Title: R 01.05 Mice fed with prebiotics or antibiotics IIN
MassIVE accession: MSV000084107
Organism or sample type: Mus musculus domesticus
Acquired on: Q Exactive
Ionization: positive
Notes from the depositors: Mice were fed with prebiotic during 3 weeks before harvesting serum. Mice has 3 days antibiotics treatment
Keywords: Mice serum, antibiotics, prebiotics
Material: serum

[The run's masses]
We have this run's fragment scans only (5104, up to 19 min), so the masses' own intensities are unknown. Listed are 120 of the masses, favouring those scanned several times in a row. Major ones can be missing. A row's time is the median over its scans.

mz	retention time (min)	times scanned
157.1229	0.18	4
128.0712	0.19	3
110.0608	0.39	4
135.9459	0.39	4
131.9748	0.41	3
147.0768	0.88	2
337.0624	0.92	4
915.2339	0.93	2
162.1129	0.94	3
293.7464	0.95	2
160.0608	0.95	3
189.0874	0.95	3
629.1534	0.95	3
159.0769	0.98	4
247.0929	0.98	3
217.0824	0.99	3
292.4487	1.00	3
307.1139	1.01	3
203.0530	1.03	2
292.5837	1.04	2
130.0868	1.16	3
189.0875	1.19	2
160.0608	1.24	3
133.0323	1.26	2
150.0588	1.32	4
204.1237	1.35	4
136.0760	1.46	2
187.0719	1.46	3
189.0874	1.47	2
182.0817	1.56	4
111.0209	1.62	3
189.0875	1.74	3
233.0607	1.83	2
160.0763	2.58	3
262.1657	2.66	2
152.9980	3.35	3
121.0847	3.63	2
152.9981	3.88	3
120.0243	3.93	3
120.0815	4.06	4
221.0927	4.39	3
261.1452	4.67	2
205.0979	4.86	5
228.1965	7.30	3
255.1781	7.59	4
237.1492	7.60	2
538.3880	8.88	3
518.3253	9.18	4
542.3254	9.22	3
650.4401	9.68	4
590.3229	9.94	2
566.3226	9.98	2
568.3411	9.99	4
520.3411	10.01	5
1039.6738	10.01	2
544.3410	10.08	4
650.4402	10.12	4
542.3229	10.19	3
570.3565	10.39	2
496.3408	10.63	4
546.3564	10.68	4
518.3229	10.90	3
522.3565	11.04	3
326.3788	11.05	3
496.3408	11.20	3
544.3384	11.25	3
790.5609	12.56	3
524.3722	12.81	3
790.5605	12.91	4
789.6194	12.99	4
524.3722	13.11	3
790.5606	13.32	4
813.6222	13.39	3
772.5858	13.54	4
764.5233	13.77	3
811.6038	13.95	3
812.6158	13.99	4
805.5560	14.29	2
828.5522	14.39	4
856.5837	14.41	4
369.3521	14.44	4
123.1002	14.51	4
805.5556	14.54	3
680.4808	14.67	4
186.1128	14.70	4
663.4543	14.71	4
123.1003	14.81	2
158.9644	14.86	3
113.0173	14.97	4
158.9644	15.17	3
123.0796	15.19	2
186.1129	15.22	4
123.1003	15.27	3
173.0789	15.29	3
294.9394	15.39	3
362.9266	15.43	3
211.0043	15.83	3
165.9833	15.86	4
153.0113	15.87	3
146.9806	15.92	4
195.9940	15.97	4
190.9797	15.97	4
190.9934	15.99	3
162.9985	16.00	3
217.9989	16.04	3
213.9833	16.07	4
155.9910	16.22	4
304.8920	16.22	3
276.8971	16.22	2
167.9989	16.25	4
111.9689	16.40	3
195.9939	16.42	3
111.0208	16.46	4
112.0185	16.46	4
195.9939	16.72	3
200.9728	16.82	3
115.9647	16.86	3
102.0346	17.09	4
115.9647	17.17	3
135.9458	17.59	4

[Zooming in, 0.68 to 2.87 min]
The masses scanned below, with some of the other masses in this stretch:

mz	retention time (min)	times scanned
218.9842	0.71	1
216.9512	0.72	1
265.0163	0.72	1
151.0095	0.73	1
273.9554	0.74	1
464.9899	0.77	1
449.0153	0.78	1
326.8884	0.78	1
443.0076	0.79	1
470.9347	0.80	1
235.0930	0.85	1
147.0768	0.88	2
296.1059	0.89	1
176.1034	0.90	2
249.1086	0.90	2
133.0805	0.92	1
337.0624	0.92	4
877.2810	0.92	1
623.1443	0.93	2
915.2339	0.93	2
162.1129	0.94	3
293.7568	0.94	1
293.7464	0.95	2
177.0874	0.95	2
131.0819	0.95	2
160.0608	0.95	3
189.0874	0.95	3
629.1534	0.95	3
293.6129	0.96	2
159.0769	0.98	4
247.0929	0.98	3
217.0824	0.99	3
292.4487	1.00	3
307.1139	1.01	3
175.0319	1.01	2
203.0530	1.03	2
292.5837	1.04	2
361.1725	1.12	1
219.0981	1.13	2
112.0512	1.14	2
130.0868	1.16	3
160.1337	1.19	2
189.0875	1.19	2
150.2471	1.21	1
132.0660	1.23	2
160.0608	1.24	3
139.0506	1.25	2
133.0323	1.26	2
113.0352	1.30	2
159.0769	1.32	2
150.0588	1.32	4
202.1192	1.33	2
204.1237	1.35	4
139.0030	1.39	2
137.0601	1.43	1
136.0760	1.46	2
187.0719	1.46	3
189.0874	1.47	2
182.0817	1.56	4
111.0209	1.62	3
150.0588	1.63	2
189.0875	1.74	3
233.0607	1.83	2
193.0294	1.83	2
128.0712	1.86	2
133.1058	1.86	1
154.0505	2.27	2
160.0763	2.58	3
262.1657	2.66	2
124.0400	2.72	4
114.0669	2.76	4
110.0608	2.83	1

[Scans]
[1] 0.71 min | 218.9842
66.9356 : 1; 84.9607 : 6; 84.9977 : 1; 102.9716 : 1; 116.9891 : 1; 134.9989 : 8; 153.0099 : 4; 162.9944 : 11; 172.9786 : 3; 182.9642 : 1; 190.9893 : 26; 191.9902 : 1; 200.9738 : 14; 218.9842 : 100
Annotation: Likely calcium adduct ion: CaC8H5NO4+. This scan alone may not settle the call.

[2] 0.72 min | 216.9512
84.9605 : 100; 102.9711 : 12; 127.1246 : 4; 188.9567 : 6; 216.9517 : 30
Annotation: Likely calcium adduct ion: CaCH5O10+.

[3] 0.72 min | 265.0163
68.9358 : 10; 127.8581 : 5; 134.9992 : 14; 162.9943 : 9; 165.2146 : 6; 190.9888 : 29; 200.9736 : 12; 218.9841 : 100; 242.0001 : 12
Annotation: Likely metal adduct ion.

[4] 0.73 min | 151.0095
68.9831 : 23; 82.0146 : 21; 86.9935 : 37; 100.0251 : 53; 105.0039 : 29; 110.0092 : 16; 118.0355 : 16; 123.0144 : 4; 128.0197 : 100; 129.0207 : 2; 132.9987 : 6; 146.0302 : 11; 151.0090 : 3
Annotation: Likely magnesium adduct ion: MgC3H6NO3Na+.

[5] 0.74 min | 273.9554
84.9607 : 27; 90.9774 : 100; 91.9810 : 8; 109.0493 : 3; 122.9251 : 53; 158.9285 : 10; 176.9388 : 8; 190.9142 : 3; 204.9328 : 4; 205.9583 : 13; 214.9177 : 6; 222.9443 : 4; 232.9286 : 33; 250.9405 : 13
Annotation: Likely inorganic or metal-containing ion.

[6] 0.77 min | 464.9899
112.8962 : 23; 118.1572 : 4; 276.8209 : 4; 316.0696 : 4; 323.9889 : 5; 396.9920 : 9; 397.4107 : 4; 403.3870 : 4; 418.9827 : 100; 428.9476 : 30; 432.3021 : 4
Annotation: Likely inorganic or metal-containing ion.

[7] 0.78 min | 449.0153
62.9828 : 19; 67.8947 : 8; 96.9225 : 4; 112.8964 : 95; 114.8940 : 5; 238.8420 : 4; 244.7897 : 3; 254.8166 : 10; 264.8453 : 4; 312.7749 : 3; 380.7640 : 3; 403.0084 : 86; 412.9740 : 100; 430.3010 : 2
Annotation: Likely inorganic or metal-containing ion.

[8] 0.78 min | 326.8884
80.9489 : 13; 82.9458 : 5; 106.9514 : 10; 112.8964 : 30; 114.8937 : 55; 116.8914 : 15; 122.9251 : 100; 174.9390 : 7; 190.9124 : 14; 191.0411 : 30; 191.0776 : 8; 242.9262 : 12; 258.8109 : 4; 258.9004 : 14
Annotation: Likely inorganic or metal-containing ion.

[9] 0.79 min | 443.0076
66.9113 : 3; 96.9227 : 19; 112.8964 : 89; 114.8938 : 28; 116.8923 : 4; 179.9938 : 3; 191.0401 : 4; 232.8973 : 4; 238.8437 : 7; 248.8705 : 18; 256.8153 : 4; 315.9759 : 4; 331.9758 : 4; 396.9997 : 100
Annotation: Likely inorganic or metal-containing ion.

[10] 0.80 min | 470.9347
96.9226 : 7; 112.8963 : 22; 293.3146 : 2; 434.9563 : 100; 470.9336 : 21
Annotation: Likely inorganic or metal-containing ion.

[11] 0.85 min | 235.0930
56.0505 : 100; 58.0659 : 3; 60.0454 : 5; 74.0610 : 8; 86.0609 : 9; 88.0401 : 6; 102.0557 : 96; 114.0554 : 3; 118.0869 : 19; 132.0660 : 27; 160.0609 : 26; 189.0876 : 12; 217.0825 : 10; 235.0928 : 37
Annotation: [M+H]+ of C8H14N2O6, probably Ethylenediaminetriacetic acid, O=C(O)CNCCN(CC(=O)O)CC(=O)O.
Fragment ions:
56.0505: C3H6N+ loss of C5H9NO6
60.0454: C2H6NO+ loss of C6H9NO5
74.0610: C3H8NO+ loss of C5H7NO5
86.0609: C4H8NO+ loss of C4H7NO5
88.0401: C3H6NO2+ loss of C5H9NO4
102.0557: C4H8NO2+ from *CCNCC(=O)O
118.0869: C5H12NO2+ loss of C3H3NO4
132.0660: C5H10NO3+ loss of C3H5NO3
160.0609: C6H10NO4+ from *CCN(CC(=O)O)CC(=O)O
189.0876: C7H13N2O4+ loss of CH2O2
217.0825: C8H13N2O5+ loss of H2O
235.0928: precursor
Ranked candidates for C8H14N2O6 [M+H]+:
Ethylenediaminetriacetic acid, O=C(O)CNCCN(CC(=O)O)CC(=O)O 0.70
not listed 0.30

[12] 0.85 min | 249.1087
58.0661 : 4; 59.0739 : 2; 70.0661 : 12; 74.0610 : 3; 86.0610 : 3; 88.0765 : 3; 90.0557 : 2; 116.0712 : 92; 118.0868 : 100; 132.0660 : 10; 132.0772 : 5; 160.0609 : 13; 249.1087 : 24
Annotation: Tentatively 2-[2-[bis(carboxymethyl)amino]ethyl-methylamino]acetic acid, CN(CCN(CC(=O)O)CC(=O)O)CC(=O)O (C9H16N2O6, [M+H]+).
Fragment ions:
70.0661: C4H8N+ loss of C5H9NO6
116.0712: C5H10NO2+ loss of C4H7NO4
118.0868: C5H12NO2+ loss of C4H5NO4
132.0660: C5H10NO3+ loss of C4H7NO3
160.0609: C6H10NO4+ loss of C3H7NO2
249.1087: precursor
Ranked candidates for C9H16N2O6 [M+H]+:
2-[2-[bis(carboxymethyl)amino]ethyl-methylamino]acetic acid, CN(CCN(CC(=O)O)CC(=O)O)CC(=O)O 0.62
CC(NCCN(CC(=O)O)CC(=O)O)C(=O)O (in silico) 0.03
not listed 0.35

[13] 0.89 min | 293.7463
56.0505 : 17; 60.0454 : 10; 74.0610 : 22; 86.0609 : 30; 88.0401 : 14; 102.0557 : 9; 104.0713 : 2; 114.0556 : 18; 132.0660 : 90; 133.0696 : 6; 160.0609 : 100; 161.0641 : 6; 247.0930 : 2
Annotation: Not annotated.

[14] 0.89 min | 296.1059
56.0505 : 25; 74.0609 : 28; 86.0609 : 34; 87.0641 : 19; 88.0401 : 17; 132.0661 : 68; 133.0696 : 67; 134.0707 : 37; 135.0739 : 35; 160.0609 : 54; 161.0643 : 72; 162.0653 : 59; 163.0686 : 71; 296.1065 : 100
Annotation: No annotation.

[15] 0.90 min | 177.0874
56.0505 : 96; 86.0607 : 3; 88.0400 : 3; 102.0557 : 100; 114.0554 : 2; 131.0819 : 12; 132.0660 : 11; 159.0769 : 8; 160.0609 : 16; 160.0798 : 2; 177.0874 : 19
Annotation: [M+H]+ of C6H12N2O4, probably Ethylenediaminediacetic acid, O=C(O)CNCCNCC(=O)O. Likely class: Carboxylic acids and derivatives.
Fragment ions:
56.0505: C3H6N+ loss of C3H7NO4
102.0557: C4H8NO2+ from *CCNCC(=O)O
131.0819: C5H11N2O2+ loss of CH2O2
132.0660: C5H10NO3+ loss of CH3NO
159.0769: C6H11N2O3+ loss of H2O
160.0609: C6H10NO4+ loss of NH3
177.0874: precursor
Ranked candidates for C6H12N2O4 [M+H]+:
Ethylenediaminediacetic acid, O=C(O)CNCCNCC(=O)O 0.71
2-[2-aminoethyl(carboxymethyl)amino]acetic acid, NCCN(CC(=O)O)CC(=O)O 0.11
not listed 0.18

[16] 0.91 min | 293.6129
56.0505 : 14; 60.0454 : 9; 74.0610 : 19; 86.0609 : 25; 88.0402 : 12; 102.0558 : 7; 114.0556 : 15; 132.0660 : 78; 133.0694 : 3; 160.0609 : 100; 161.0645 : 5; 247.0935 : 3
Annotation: No annotation.

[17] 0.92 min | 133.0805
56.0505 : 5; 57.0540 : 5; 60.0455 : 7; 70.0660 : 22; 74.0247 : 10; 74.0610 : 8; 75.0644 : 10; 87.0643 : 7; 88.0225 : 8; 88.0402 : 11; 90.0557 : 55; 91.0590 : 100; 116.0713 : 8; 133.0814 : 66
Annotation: The ion is C4H10N3O2+. What was isolated is the M+1 isotope of that ion.

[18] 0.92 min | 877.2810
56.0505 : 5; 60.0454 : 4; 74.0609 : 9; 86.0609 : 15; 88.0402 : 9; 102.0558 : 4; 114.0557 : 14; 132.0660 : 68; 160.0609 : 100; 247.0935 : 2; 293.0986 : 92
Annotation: No annotation.

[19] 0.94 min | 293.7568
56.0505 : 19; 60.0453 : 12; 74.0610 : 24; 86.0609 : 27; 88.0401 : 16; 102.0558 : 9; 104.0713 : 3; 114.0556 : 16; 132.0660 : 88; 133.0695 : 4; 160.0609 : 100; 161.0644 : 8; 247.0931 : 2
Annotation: Not annotated.

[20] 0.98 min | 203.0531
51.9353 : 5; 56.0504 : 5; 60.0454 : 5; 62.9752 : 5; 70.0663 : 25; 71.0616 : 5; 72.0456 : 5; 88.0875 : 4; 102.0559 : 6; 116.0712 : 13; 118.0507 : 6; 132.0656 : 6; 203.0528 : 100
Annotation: Not annotated.

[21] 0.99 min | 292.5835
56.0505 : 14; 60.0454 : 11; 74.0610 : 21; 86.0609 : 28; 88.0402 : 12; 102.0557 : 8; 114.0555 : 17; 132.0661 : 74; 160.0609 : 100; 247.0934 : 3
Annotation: Unknown.

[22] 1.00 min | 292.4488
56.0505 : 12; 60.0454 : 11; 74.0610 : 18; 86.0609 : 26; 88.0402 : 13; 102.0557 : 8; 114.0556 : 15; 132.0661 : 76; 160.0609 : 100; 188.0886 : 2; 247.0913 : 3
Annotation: No confident match or formula.

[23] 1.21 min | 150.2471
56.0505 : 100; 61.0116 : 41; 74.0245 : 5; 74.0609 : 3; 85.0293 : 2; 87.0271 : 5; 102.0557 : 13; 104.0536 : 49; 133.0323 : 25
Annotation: No annotation.

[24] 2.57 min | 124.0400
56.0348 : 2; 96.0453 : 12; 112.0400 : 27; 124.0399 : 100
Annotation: Ion formula probably C6H6NO2+. This scan alone may not settle the call.
Fragment ions:
96.0453: C5H6NO+ loss of CO
124.0399: precursor
Ranked candidates for C6H5NO2 [M+H]+:
5-hydroxypyridine-2-carbaldehyde, O=Cc1ccc(O)cn1 0.08
3-hydroxypyridine-2-carbaldehyde, O=Cc1ncccc1O 0.03
4-oxo-1H-pyridine-2-carbaldehyde, O=Cc1cc(=O)cc[nH]1 0.03
[1,3]dioxolo[4,5-b]pyridine, c1cnc2c(c1)OCO2 0.03
not listed 0.83

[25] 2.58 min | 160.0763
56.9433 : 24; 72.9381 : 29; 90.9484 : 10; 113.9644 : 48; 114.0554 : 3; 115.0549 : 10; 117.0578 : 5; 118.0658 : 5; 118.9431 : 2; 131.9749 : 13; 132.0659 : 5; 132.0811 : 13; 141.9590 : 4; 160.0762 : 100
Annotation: The ion is C10H10NO+. This scan alone may not settle the call. Some main peaks are unassigned, so the spectrum may be mixed.

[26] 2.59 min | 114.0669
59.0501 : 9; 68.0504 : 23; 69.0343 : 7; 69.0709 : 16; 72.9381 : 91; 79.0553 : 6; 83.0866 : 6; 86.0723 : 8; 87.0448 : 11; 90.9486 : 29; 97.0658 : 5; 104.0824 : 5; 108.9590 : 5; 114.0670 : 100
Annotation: Ion formula probably C4H8N3O+.

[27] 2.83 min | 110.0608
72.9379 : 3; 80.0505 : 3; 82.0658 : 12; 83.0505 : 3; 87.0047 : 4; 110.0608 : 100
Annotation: Ion formula probably C6H8NO+. This scan alone may not settle the call.
Fragment ions:
80.0505: C5H6N+ loss of CH2O
82.0658: C5H8N+ loss of CO
83.0505: C5H7O+ loss of HCN
110.0608: precursor
Ranked candidates for C6H7NO [M+H]+:
Cn1cccc1C=O 0.06
5-methyl-2-methylidene-1H-pyrrol-3-one, C=C1NC(C)=CC1=O 0.05
5,6-dihydro-4H-furo[2,3-b]pyrrole, c1cc2c(o1)NCC2 0.04
not listed 0.85

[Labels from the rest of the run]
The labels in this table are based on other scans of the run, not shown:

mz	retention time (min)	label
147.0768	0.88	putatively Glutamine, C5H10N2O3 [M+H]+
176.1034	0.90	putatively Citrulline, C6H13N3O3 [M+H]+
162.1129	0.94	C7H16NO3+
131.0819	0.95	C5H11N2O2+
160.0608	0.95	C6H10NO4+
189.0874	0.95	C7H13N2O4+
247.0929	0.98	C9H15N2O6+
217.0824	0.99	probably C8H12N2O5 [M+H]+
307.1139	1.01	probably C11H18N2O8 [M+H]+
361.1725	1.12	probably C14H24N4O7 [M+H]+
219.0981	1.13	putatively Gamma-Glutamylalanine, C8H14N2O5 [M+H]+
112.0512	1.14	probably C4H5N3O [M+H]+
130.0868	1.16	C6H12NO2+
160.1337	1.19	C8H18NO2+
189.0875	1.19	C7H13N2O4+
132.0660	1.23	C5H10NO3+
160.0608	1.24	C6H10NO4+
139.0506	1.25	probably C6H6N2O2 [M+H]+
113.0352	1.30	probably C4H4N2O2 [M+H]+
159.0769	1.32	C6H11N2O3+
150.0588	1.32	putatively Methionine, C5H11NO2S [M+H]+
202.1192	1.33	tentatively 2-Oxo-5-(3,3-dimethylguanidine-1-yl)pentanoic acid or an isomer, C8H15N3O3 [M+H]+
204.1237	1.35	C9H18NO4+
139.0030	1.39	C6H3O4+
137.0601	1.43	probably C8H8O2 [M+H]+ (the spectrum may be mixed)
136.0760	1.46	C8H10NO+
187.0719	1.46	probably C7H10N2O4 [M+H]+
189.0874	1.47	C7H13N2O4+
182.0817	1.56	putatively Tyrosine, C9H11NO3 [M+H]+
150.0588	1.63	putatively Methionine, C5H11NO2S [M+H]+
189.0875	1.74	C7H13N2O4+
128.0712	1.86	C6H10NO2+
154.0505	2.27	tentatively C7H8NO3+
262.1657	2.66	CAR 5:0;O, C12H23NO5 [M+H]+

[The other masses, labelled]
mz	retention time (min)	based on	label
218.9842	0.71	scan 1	probably a calcium adduct ion
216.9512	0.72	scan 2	probably a calcium adduct ion
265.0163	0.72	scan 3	probably a metal adduct ion
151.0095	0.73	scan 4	probably a magnesium adduct ion
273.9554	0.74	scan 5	probably an inorganic or metal-containing ion
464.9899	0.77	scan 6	probably an inorganic or metal-containing ion
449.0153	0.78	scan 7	probably an inorganic or metal-containing ion
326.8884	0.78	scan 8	probably an inorganic or metal-containing ion
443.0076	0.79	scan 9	probably an inorganic or metal-containing ion
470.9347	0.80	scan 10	probably an inorganic or metal-containing ion
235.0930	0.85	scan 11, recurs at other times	likely Ethylenediaminetriacetic acid, C8H14N2O6 [M+H]+ (perhaps background, or a peak's tail)
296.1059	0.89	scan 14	unassigned
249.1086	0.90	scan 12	tentatively 2-[2-[bis(carboxymethyl)amino]ethyl-methylamino]acetic acid, C9H16N2O6 [M+H]+, usually a lab contaminant
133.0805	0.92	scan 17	perhaps an isotope peak of C4H10N3O2+
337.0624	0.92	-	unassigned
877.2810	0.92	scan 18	unassigned
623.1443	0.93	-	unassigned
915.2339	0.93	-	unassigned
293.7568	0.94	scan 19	unassigned
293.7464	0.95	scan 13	unassigned
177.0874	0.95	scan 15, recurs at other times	likely Ethylenediaminediacetic acid, C6H12N2O4 [M+H]+ (perhaps background, or a peak's tail)
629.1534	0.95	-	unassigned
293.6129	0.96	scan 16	unassigned
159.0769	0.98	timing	probably [M+H-NH3]+ of the molecule that gives 176.1034 (putatively Citrulline)
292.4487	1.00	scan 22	unassigned
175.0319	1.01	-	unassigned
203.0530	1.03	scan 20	unassigned
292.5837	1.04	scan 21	unassigned
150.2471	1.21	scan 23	unassigned
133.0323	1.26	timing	probably [M+H-NH3]+ of the molecule that gives 150.0588 (putatively Methionine)
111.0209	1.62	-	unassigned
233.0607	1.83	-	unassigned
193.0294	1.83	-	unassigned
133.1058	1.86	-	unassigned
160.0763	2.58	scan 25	probably C10H10NO+ (the spectrum may be mixed)
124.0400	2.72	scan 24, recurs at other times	tentatively C6H6NO2+ (perhaps background, or a peak's tail)
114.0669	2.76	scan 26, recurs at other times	tentatively C4H8N3O+ (perhaps background, or a peak's tail)
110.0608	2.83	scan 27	tentatively C6H8NO+

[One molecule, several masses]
- At 0.90 min, 2 masses probably come from one molecule, putatively Citrulline (C6H13N3O3): 176.1034 [M+H]+ and 159.0769 [M+H-NH3]+.
- At 1.32 min, 2 masses probably come from one molecule, putatively Methionine (C5H11NO2S): 150.0588 [M+H]+ and 133.0323 [M+H-NH3]+.